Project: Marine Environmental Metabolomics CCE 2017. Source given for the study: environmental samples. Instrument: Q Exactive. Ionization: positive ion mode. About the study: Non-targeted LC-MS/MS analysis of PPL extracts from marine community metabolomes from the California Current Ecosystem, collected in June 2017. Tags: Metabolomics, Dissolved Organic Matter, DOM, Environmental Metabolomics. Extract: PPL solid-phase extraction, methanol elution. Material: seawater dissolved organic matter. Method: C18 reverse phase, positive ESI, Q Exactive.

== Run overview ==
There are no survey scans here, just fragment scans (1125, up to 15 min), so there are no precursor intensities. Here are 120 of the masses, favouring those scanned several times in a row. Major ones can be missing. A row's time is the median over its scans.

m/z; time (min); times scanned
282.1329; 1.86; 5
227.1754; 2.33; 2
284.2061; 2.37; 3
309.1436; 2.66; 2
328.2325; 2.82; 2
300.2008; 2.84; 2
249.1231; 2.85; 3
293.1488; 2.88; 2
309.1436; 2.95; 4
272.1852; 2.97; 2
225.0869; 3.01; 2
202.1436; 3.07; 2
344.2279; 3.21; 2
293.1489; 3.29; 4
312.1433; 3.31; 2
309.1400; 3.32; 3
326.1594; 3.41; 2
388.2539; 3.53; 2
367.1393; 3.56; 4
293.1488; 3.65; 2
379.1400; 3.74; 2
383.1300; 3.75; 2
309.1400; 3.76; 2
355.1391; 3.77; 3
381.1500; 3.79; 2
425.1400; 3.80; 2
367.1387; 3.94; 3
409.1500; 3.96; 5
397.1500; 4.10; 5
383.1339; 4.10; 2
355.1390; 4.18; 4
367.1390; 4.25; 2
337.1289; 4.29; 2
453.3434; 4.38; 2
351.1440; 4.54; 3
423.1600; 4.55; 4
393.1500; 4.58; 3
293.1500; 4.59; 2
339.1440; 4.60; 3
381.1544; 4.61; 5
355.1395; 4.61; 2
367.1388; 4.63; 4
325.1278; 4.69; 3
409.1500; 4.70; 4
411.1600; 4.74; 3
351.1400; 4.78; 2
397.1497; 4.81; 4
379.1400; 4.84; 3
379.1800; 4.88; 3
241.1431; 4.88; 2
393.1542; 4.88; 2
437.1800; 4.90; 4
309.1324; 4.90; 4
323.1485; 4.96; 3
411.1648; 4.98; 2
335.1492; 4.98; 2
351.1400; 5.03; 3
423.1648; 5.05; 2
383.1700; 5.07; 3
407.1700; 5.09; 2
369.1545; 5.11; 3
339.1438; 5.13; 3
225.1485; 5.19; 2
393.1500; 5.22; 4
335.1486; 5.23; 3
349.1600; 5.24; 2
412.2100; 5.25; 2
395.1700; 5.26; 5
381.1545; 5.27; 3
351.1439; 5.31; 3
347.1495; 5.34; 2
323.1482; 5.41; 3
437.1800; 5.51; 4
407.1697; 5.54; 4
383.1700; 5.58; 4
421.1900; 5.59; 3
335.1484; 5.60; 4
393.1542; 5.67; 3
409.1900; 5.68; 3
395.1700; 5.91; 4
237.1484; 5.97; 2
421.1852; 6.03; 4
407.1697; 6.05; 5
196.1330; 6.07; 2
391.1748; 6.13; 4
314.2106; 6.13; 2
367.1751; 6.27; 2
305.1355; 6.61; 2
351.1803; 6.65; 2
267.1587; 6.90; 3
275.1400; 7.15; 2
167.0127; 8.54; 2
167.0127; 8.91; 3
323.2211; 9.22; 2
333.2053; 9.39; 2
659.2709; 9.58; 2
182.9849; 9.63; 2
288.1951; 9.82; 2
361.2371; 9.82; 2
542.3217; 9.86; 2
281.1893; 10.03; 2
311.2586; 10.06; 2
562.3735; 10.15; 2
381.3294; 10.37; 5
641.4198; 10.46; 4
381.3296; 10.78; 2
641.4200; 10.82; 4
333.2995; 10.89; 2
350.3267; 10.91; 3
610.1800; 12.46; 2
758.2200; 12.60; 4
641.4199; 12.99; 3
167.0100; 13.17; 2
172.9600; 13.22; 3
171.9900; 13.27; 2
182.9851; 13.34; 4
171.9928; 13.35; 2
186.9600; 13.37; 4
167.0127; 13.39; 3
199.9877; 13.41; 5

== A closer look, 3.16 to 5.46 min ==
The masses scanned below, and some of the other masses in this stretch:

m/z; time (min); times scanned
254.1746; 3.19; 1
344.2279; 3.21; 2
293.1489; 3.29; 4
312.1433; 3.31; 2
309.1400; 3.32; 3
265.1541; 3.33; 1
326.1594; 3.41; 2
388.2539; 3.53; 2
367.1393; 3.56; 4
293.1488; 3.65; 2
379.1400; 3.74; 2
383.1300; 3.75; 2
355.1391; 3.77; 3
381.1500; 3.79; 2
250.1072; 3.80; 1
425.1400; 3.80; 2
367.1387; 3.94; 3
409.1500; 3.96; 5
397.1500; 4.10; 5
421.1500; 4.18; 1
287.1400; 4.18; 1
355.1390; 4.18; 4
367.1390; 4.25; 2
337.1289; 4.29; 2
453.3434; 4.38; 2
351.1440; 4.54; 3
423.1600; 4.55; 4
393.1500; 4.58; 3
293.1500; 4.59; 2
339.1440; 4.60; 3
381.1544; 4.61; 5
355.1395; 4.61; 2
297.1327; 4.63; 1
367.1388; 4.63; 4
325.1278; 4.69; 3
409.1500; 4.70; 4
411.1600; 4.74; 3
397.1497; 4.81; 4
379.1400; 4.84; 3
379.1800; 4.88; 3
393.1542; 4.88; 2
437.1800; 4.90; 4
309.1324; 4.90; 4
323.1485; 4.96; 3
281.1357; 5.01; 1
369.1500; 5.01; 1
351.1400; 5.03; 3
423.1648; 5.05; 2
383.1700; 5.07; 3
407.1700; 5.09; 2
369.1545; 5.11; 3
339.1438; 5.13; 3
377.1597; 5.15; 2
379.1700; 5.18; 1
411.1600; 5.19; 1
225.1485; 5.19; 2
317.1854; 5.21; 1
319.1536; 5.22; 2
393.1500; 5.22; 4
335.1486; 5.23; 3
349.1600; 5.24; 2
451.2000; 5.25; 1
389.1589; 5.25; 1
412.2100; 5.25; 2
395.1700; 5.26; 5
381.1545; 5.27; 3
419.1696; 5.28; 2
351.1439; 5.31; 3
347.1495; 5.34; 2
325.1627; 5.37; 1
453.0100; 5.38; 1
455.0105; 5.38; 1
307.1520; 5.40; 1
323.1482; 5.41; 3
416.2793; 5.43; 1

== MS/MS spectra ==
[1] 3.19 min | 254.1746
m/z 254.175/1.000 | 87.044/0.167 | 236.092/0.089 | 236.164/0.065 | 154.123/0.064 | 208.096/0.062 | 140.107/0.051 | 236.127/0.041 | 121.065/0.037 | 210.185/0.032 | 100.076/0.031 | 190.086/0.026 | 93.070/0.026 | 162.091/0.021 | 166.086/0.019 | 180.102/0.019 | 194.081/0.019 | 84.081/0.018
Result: Composition C14H24NO3+; not identified further.
Annotated peaks: 84.081 C5H10N+; 87.044 C4H7O2+; 93.070 C7H9+; 100.076 C5H10NO+; 121.065 C8H9O+; 140.107 C8H14NO+; 154.123 C9H16NO+; 166.086 C9H12NO2+ (C5H12O lost); 180.102 C10H14NO2+ (C4H10O lost); 210.185 C13H24NO+ (CO2 lost); 236.164 C14H22NO2+ (H2O lost); 254.175 precursor

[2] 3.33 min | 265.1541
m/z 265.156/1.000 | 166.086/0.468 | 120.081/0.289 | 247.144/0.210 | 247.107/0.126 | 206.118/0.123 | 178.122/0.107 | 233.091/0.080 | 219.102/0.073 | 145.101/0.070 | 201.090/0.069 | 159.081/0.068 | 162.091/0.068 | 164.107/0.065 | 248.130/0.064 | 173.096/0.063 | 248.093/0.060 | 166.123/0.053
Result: Composition C14H21N2O3+; not identified further.
Annotated peaks: 120.081 C8H10N+; 145.101 C11H13+; 159.081 C11H11O+; 162.091 C10H12NO+; 164.107 C10H14NO+; 166.086 C9H12NO2+ (C5H9NO lost); 166.123 C10H16NO+ (C4H5NO2 lost); 173.096 C12H13O+ (C2H8N2O2 lost); 178.122 C11H16NO+ (C3H5NO2 lost); 206.118 C12H16NO2+ (C2H5NO lost); 219.102 C13H15O3+ (CH6N2 lost); 247.144 C14H19N2O2+ (H2O lost); 265.156 precursor

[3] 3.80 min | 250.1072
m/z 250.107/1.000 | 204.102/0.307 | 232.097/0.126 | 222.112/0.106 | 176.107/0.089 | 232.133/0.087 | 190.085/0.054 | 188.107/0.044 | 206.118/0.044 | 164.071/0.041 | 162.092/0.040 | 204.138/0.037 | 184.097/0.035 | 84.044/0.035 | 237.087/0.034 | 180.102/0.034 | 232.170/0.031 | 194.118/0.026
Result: Composition C13H16NO4+; not identified further.
Annotated peaks: 84.044 C4H6NO+; 162.092 C10H12NO+ (C3H4O3 lost); 164.071 C9H10NO2+ (C4H6O2 lost); 176.107 C11H14NO+ (C2H2O3 lost); 180.102 C10H14NO2+ (C3H2O2 lost); 184.097 C9H14NO3+ (C4H2O lost); 188.107 C12H14NO+ (CH2O3 lost); 194.118 C11H16NO2+ (C2O2 lost); 204.102 C12H14NO2+ (CH2O2 lost); 206.118 C12H16NO2+ (CO2 lost); 222.112 C12H16NO3+ (CO lost); 232.097 C13H14NO3+ (H2O lost); 250.107 precursor

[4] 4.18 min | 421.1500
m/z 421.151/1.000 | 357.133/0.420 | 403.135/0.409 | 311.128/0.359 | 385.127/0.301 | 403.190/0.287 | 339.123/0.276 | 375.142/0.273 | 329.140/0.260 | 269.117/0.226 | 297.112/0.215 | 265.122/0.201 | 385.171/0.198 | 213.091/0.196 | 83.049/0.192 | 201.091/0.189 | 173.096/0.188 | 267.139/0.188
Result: Composition C21H25O9+; not identified further.
Annotated peaks: 83.049 C5H7O+; 173.096 C12H13O+; 201.091 C13H13O2+; 213.091 C14H13O2+; 265.122 C18H17O2+; 267.139 C18H19O2+; 269.117 C17H17O3+; 297.112 C18H17O4+; 311.128 C19H19O4+; 339.123 C20H19O5+; 357.133 C20H21O6+ (CH2O2 + H2O lost); 421.151 precursor

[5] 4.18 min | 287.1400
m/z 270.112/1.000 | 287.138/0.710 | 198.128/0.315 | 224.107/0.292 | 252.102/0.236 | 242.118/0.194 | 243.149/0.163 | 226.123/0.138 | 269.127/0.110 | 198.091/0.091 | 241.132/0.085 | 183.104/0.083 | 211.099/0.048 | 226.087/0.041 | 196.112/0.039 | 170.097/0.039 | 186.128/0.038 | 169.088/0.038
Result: Likely formula C16H18N2O3 ([M+H]+, ion C16H19N2O3+).
Annotated peaks: 198.091 C13H12NO+ (C3H7NO2 lost); 198.128 C14H16N+ (C2H3NO3 lost); 224.107 C15H14NO+ (CH5NO2 lost); 226.087 C14H12NO2+ (C2H7NO lost); 226.123 C15H16NO+ (CH3NO2 lost); 242.118 C15H16NO2+ (CH3NO lost); 243.149 C15H19N2O+ (CO2 lost); 252.102 C16H14NO2+ (H2O + NH3 lost); 270.112 C16H16NO3+ (NH3 lost); 287.138 precursor

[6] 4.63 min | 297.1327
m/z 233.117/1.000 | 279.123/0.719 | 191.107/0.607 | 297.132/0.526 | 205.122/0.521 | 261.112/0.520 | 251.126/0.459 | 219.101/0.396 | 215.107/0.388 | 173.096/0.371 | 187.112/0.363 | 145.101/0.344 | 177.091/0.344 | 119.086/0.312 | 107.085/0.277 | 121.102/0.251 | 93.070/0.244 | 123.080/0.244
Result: Level 3: related to the [M+H]+ ion of Artemisitene, C=C1C(=O)OC2OC3(C)CCC4C(C)CCC1C24OO3, with +O (+15.9949 Da). 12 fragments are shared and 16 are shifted. Ion C15H21O6+, neutral C15H20O6. The formula is firmer than the structure.
Annotated peaks: 93.070 C7H9+; 119.086 C9H11+; 121.102 C9H13+; 145.101 C11H13+; 173.096 C12H13O+; 177.091 C11H13O2+; 187.112 C13H15O+; 191.107 C12H15O2+; 205.122 C13H17O2+ (C2H4O4 lost); 215.107 C14H15O2+; 219.101 C13H15O3+ (C2H6O3 lost); 233.117 C14H17O3+ (CH2O2 + H2O lost); 261.112 C15H17O4+ (2 H2O lost); 279.123 C15H19O5+ (H2O lost); 297.132 precursor

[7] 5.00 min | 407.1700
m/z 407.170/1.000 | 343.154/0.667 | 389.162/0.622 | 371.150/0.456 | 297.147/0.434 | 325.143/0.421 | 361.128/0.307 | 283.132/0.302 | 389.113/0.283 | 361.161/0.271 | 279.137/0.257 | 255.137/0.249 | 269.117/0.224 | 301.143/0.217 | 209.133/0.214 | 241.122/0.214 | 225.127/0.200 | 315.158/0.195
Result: Likely formula C21H26O8 ([M+H]+, ion C21H27O8+).
Annotated peaks: 209.133 C16H17+; 225.127 C16H17O+; 241.122 C16H17O2+; 269.117 C17H17O3+; 279.137 C19H19O2+; 283.132 C18H19O3+; 301.143 C18H21O4+; 315.158 C19H23O4+ (C2H4O4 lost); 325.143 C20H21O4+; 343.154 C20H23O5+ (CH2O2 + H2O lost); 361.128 C19H21O7+ (C2H6O lost); 371.150 C21H23O6+ (2 H2O lost); 407.170 precursor

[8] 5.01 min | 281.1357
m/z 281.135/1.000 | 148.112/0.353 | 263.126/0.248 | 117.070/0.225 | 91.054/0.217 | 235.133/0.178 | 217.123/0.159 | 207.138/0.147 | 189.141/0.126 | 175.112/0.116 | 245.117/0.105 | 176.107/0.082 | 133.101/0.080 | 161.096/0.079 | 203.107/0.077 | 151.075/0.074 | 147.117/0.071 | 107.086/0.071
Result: Tentative composition C13H22NaO5+. The call may need more than this one scan.
Annotated peaks: 91.054 C7H7+; 107.086 C8H11+; 117.070 C9H9+; 133.101 C10H13+; 147.117 C11H15+; 151.075 C9H11O2+; 161.096 C11H13O+; 175.112 C12H15O+; 203.107 C13H15O2+; 207.138 C13H19O2+; 263.126 C13H20NaO4+ (H2O lost); 281.135 precursor

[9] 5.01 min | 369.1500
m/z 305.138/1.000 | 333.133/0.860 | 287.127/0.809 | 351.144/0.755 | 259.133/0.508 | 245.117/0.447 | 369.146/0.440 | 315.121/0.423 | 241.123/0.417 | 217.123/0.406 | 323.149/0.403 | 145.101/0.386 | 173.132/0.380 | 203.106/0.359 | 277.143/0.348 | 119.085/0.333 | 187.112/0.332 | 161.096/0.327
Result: Fragments with one fitting formula: 173.132 C13H17+, 145.101 C11H13+, 119.085 C9H11+. Formula: undetermined. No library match.

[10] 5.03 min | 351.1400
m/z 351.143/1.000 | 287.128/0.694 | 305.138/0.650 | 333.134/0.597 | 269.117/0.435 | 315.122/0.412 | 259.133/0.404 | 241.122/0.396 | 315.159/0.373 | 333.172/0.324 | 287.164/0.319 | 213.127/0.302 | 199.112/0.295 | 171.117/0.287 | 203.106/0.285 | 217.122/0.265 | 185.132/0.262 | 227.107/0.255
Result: Fragments with one fitting formula: 171.117 C13H15+. Formula: undetermined. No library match.

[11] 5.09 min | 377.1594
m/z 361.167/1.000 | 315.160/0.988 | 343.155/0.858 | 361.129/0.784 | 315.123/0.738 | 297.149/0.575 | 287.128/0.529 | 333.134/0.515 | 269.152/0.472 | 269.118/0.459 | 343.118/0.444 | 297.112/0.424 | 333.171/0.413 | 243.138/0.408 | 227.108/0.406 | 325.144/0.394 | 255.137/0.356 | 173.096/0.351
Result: Composition C20H25O7+; not identified further.
Annotated peaks: 173.096 C12H13O+; 243.138 C16H19O2+; 255.137 C17H19O2+; 269.118 C17H17O3+; 287.128 C17H19O4+ (C3H6O3 lost); 297.112 C18H17O4+; 297.149 C19H21O3+ (CH4O4 lost); 315.123 C18H19O5+ (C2H6O2 lost); 315.160 C19H23O4+ (CH2O3 lost); 333.134 C18H21O6+ (C2H4O lost); 333.171 C19H25O5+ (CO2 lost); 343.118 C19H19O6+; 361.129 C19H21O7+ (CH4 lost)

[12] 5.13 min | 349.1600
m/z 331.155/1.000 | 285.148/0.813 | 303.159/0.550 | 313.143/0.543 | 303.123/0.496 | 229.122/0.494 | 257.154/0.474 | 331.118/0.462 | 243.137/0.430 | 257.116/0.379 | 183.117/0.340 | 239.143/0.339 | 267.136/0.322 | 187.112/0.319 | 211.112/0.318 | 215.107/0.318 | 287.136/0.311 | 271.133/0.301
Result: Formula: undetermined. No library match.

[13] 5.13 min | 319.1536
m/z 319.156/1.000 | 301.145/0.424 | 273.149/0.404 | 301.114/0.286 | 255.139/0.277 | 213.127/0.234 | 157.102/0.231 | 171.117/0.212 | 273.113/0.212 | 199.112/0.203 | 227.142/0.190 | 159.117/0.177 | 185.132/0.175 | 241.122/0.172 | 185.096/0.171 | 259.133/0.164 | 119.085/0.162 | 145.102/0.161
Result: Losses from the precursor: CH2O2 to 273.149, C2H6O to 273.113, C2H4O2 to 259.133, C6H10O5 to 157.102. Fragments with one fitting formula: 171.117 C13H15+, 159.117 C12H15+, 157.102 C12H13+, 145.102 C11H13+, 119.085 C9H11+. Formula: undetermined. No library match.

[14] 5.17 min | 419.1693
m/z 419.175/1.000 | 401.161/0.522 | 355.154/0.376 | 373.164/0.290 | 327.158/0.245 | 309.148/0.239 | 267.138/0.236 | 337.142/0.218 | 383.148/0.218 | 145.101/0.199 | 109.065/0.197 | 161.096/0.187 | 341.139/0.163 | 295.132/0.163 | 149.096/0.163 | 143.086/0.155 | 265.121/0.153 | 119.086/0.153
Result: Reads as metal adduct ion.

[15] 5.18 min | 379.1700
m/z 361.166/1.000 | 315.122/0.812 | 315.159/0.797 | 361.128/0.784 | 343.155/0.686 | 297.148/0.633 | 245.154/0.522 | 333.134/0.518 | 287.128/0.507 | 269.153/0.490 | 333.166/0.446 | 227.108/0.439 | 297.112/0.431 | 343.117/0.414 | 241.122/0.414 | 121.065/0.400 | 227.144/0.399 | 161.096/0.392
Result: Reads as calcium adduct ion (CaC15H33NO5S+).

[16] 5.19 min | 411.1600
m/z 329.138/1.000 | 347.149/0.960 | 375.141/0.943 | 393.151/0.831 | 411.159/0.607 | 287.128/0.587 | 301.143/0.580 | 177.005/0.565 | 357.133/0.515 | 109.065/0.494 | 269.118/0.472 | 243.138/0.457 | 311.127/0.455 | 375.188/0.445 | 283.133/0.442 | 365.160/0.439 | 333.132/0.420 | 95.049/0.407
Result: Reads as metal adduct ion.

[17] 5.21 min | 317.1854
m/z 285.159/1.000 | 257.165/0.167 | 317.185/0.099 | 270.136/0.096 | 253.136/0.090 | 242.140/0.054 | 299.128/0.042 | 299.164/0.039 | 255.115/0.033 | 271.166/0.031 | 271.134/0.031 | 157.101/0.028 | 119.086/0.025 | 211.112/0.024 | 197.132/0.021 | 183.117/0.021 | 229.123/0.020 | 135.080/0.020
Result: Likely formula C18H24N2O3 ([M+H]+, ion C18H25N2O3+).
Ranked candidates for C18H24N2O3 [M+H]+: Amquinate, CCCc1cc2c(O)c(C(=O)OC)cnc2cc1N(CC)CC, p=0.43; CCC1=C(C)C(=O)NC1=Cc1[nH]c(C)c(C)c1CCC(=O)OC, p=0.03; not listed, p=0.54
Annotated peaks: 257.165 C16H21N2O+ (C2H4O2 lost); 285.159 C17H21N2O2+ (CH4O lost); 317.185 precursor

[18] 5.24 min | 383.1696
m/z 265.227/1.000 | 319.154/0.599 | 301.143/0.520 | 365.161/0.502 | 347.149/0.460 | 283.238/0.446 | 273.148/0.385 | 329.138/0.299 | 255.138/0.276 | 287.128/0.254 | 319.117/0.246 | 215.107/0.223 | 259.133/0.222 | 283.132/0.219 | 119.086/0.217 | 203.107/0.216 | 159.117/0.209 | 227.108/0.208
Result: Likely formula C19H26O8 ([M+H]+, ion C19H27O8+).
Annotated peaks: 119.086 C9H11+; 159.117 C12H15+; 203.107 C13H15O2+; 215.107 C14H15O2+; 255.138 C17H19O2+; 259.133 C16H19O3+; 273.148 C17H21O3+; 283.132 C18H19O3+; 287.128 C17H19O4+; 301.143 C18H21O4+; 319.117 C17H19O6+; 319.154 C18H23O5+ (CH2O2 + H2O lost); 329.138 C19H21O5+ (3 H2O lost); 347.149 C19H23O6+ (2 H2O lost)

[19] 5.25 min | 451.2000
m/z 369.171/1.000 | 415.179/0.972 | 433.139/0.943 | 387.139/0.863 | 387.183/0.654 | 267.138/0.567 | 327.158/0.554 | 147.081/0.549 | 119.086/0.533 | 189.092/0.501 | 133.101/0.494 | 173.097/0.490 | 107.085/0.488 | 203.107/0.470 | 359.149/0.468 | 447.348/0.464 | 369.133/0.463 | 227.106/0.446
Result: Losses from the precursor: 2 H2O to 415.179. Fragments with one fitting formula: 133.101 C10H13+, 119.086 C9H11+, 107.085 C8H11+. Formula: undetermined. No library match.

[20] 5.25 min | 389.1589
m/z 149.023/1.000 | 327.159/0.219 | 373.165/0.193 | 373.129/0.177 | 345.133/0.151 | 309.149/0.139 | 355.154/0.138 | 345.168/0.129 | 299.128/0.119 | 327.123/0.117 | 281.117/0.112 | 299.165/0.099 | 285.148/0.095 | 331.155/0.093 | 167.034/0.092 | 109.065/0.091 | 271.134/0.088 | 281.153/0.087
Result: Tentative composition C21H25O7+. This scan alone may not settle the call.
Annotated peaks: 109.065 C7H9O+; 149.023 C8H5O3+; 167.034 C8H7O4+; 271.134 C17H19O3+; 281.117 C18H17O3+; 281.153 C19H21O2+; 285.148 C18H21O3+; 299.128 C18H19O4+ (C3H6O3 lost); 299.165 C19H23O3+ (C2H2O4 lost); 309.149 C20H21O3+ (CH4O4 lost); 327.123 C19H19O5+ (C2H6O2 lost); 327.159 C20H23O4+ (CH2O3 lost); 331.155 C19H23O5+ (C2H2O2 lost); 345.133 C19H21O6+ (C2H4O lost); 373.129 C20H21O7+ (CH4 lost)

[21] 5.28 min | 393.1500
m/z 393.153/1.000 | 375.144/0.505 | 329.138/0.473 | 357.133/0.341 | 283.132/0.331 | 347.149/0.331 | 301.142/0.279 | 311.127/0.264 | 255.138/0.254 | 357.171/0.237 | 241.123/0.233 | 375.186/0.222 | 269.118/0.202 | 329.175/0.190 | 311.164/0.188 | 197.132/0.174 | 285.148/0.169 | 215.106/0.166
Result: Reads as calcium adduct ion (CaC15H31NO6S+).

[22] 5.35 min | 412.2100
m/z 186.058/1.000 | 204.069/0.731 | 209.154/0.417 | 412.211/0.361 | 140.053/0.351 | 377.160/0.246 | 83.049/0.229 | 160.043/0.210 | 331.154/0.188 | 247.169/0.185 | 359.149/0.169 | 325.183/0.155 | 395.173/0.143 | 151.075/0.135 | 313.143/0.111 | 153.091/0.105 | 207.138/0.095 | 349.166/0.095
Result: Tentative composition C17H35NO8P+. The call may need more than this one scan.
Annotated peaks: 83.049 C5H7O+; 151.075 C9H11O2+; 153.091 C9H13O2+; 207.138 C13H19O2+; 209.154 C13H21O2+; 247.169 C16H23O2+; 313.143 C15H24NO4P+•; 331.154 C15H26NO5P+•; 412.211 precursor

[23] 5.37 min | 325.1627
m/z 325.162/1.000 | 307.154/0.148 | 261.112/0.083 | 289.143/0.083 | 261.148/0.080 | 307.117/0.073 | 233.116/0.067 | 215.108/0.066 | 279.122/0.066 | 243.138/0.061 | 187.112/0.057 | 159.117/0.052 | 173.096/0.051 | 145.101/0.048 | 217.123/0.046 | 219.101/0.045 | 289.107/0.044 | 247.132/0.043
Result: Tentative composition C15H26NaO6+. Another ion of the same compound would help confirm this.
Annotated peaks: 145.101 C11H13+; 159.117 C12H15+; 173.096 C12H13O+; 187.112 C13H15O+; 217.123 C14H17O2+; 219.101 C13H15O3+; 233.116 C14H17O3+; 247.132 C15H19O3+; 325.162 precursor

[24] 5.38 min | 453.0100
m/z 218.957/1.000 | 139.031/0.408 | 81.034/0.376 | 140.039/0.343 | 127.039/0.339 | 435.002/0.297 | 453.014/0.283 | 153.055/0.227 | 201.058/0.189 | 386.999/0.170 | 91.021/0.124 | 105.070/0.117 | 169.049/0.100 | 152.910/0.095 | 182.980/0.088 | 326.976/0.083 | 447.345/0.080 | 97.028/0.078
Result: Fragments with one fitting formula: 153.055 C8H9O3+, 127.039 C6H7O3+, 105.070 C8H9+, 97.028 C5H5O2+, 81.034 C5H5O+. Formula: undetermined. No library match.

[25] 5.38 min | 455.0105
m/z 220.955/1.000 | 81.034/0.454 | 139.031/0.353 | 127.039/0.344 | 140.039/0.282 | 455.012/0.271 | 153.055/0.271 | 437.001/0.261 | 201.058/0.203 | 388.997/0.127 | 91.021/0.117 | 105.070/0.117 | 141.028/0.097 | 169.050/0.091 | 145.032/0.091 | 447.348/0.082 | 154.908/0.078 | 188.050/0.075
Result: Losses from the precursor: H2O to 437.001. Fragments with one fitting formula: 169.050 C8H9O4+, 153.055 C8H9O3+, 127.039 C6H7O3+, 105.070 C8H9+, 81.034 C5H5O+. Formula: undetermined. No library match.

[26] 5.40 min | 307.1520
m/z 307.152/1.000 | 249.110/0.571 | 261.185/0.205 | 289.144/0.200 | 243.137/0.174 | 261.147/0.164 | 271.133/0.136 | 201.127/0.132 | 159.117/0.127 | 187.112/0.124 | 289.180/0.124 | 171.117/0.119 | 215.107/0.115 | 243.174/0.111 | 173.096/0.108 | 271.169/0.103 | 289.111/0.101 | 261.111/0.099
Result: Likely formula C15H24O5 ([M+Na]+, ion C15H24NaO5+).
Annotated peaks: 159.117 C12H15+; 171.117 C13H15+; 173.096 C12H13O+; 187.112 C13H15O+; 201.127 C14H17O+; 215.107 C14H15O2+; 249.110 C12H18NaO4+ (C3H6O lost); 307.152 precursor

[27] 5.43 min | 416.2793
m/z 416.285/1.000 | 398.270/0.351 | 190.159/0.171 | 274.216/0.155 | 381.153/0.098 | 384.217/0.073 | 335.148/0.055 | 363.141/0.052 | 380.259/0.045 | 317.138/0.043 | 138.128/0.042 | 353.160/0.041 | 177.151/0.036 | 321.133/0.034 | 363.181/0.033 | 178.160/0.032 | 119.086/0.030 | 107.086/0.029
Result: Losses from the precursor: H2O to 398.270, 2 H2O to 380.259. Candidate ion formulas, none certain: C25H38NO4+ 0.95. If right, neutral C25H37NO4, [M+H]+. Under C25H38NO4+: fragments: 398.270 C25H36NO3+, 380.259 C25H34NO2+, 274.216 C18H28NO+, 190.159 C13H20N+, 178.160 C12H20N+, 138.128 C9H16N+, 119.086 C9H11+, 107.086 C8H11+. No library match.

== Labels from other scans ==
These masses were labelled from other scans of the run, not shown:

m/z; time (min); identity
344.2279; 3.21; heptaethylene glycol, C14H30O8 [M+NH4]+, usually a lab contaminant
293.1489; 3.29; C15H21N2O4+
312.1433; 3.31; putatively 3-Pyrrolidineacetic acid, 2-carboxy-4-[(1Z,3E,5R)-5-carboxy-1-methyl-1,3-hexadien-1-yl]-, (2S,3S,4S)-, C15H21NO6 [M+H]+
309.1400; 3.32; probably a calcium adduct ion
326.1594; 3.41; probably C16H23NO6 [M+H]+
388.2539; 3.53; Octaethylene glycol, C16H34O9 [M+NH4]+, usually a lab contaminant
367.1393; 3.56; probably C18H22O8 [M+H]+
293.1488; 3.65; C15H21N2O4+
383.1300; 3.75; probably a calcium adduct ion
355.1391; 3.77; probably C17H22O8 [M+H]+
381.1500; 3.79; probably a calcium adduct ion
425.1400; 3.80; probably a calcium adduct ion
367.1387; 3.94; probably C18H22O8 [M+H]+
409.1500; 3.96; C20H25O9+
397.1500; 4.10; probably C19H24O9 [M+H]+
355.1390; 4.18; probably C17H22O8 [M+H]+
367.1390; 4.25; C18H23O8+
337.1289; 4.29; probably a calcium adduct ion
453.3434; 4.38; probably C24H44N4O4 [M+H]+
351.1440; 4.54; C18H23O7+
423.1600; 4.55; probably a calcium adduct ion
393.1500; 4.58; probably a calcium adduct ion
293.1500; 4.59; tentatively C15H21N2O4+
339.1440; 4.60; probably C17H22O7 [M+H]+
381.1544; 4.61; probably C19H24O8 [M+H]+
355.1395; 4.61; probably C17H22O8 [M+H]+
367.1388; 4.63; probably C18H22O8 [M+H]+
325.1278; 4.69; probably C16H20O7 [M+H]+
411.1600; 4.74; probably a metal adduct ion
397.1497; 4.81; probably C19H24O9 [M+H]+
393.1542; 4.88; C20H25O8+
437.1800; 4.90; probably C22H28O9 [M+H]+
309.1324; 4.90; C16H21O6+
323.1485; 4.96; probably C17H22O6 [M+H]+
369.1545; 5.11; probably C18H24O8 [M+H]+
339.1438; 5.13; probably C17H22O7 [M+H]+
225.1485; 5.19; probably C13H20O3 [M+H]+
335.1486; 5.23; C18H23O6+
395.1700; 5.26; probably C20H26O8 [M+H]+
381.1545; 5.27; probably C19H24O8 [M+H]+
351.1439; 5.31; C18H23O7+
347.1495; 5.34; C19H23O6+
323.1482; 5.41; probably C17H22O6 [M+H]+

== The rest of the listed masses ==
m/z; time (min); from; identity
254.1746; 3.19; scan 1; C14H24NO3+
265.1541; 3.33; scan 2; C14H21N2O3+
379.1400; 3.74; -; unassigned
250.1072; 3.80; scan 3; C13H16NO4+
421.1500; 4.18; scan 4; C21H25O9+
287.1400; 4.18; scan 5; probably C16H18N2O3 [M+H]+
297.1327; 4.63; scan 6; probably C15H20O6 [M+H]+
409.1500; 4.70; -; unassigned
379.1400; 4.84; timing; probably [M+H-H2O]+ of the molecule that gives 397.1497 (C19H24O9)
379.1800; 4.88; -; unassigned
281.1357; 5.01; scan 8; tentatively C13H22NaO5+
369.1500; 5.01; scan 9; unassigned
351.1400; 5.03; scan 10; unassigned
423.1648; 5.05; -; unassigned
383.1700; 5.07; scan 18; probably C19H26O8 [M+H]+
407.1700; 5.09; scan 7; probably C21H26O8 [M+H]+
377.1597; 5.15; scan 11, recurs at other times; C20H25O7+ (perhaps background, or a peak's tail)
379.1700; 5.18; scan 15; probably a calcium adduct ion
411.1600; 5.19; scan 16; probably a metal adduct ion
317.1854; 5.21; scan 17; probably C18H24N2O3 [M+H]+
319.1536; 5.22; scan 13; unassigned
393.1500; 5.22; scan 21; probably a calcium adduct ion
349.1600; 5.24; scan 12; unassigned
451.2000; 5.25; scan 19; unassigned
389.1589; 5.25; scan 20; tentatively C21H25O7+
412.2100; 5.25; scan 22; tentatively C17H35NO8P+
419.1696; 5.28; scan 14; probably a metal adduct ion
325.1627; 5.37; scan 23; tentatively C15H26NaO6+
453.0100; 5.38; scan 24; unassigned
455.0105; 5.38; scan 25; unassigned
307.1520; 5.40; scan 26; probably C15H24O5 [M+Na]+
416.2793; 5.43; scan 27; unassigned

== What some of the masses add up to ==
- At 4.81 min, 2 masses probably come from one molecule, C19H24O9: 397.1497 [M+H]+ and 379.1400 [M+H-H2O]+.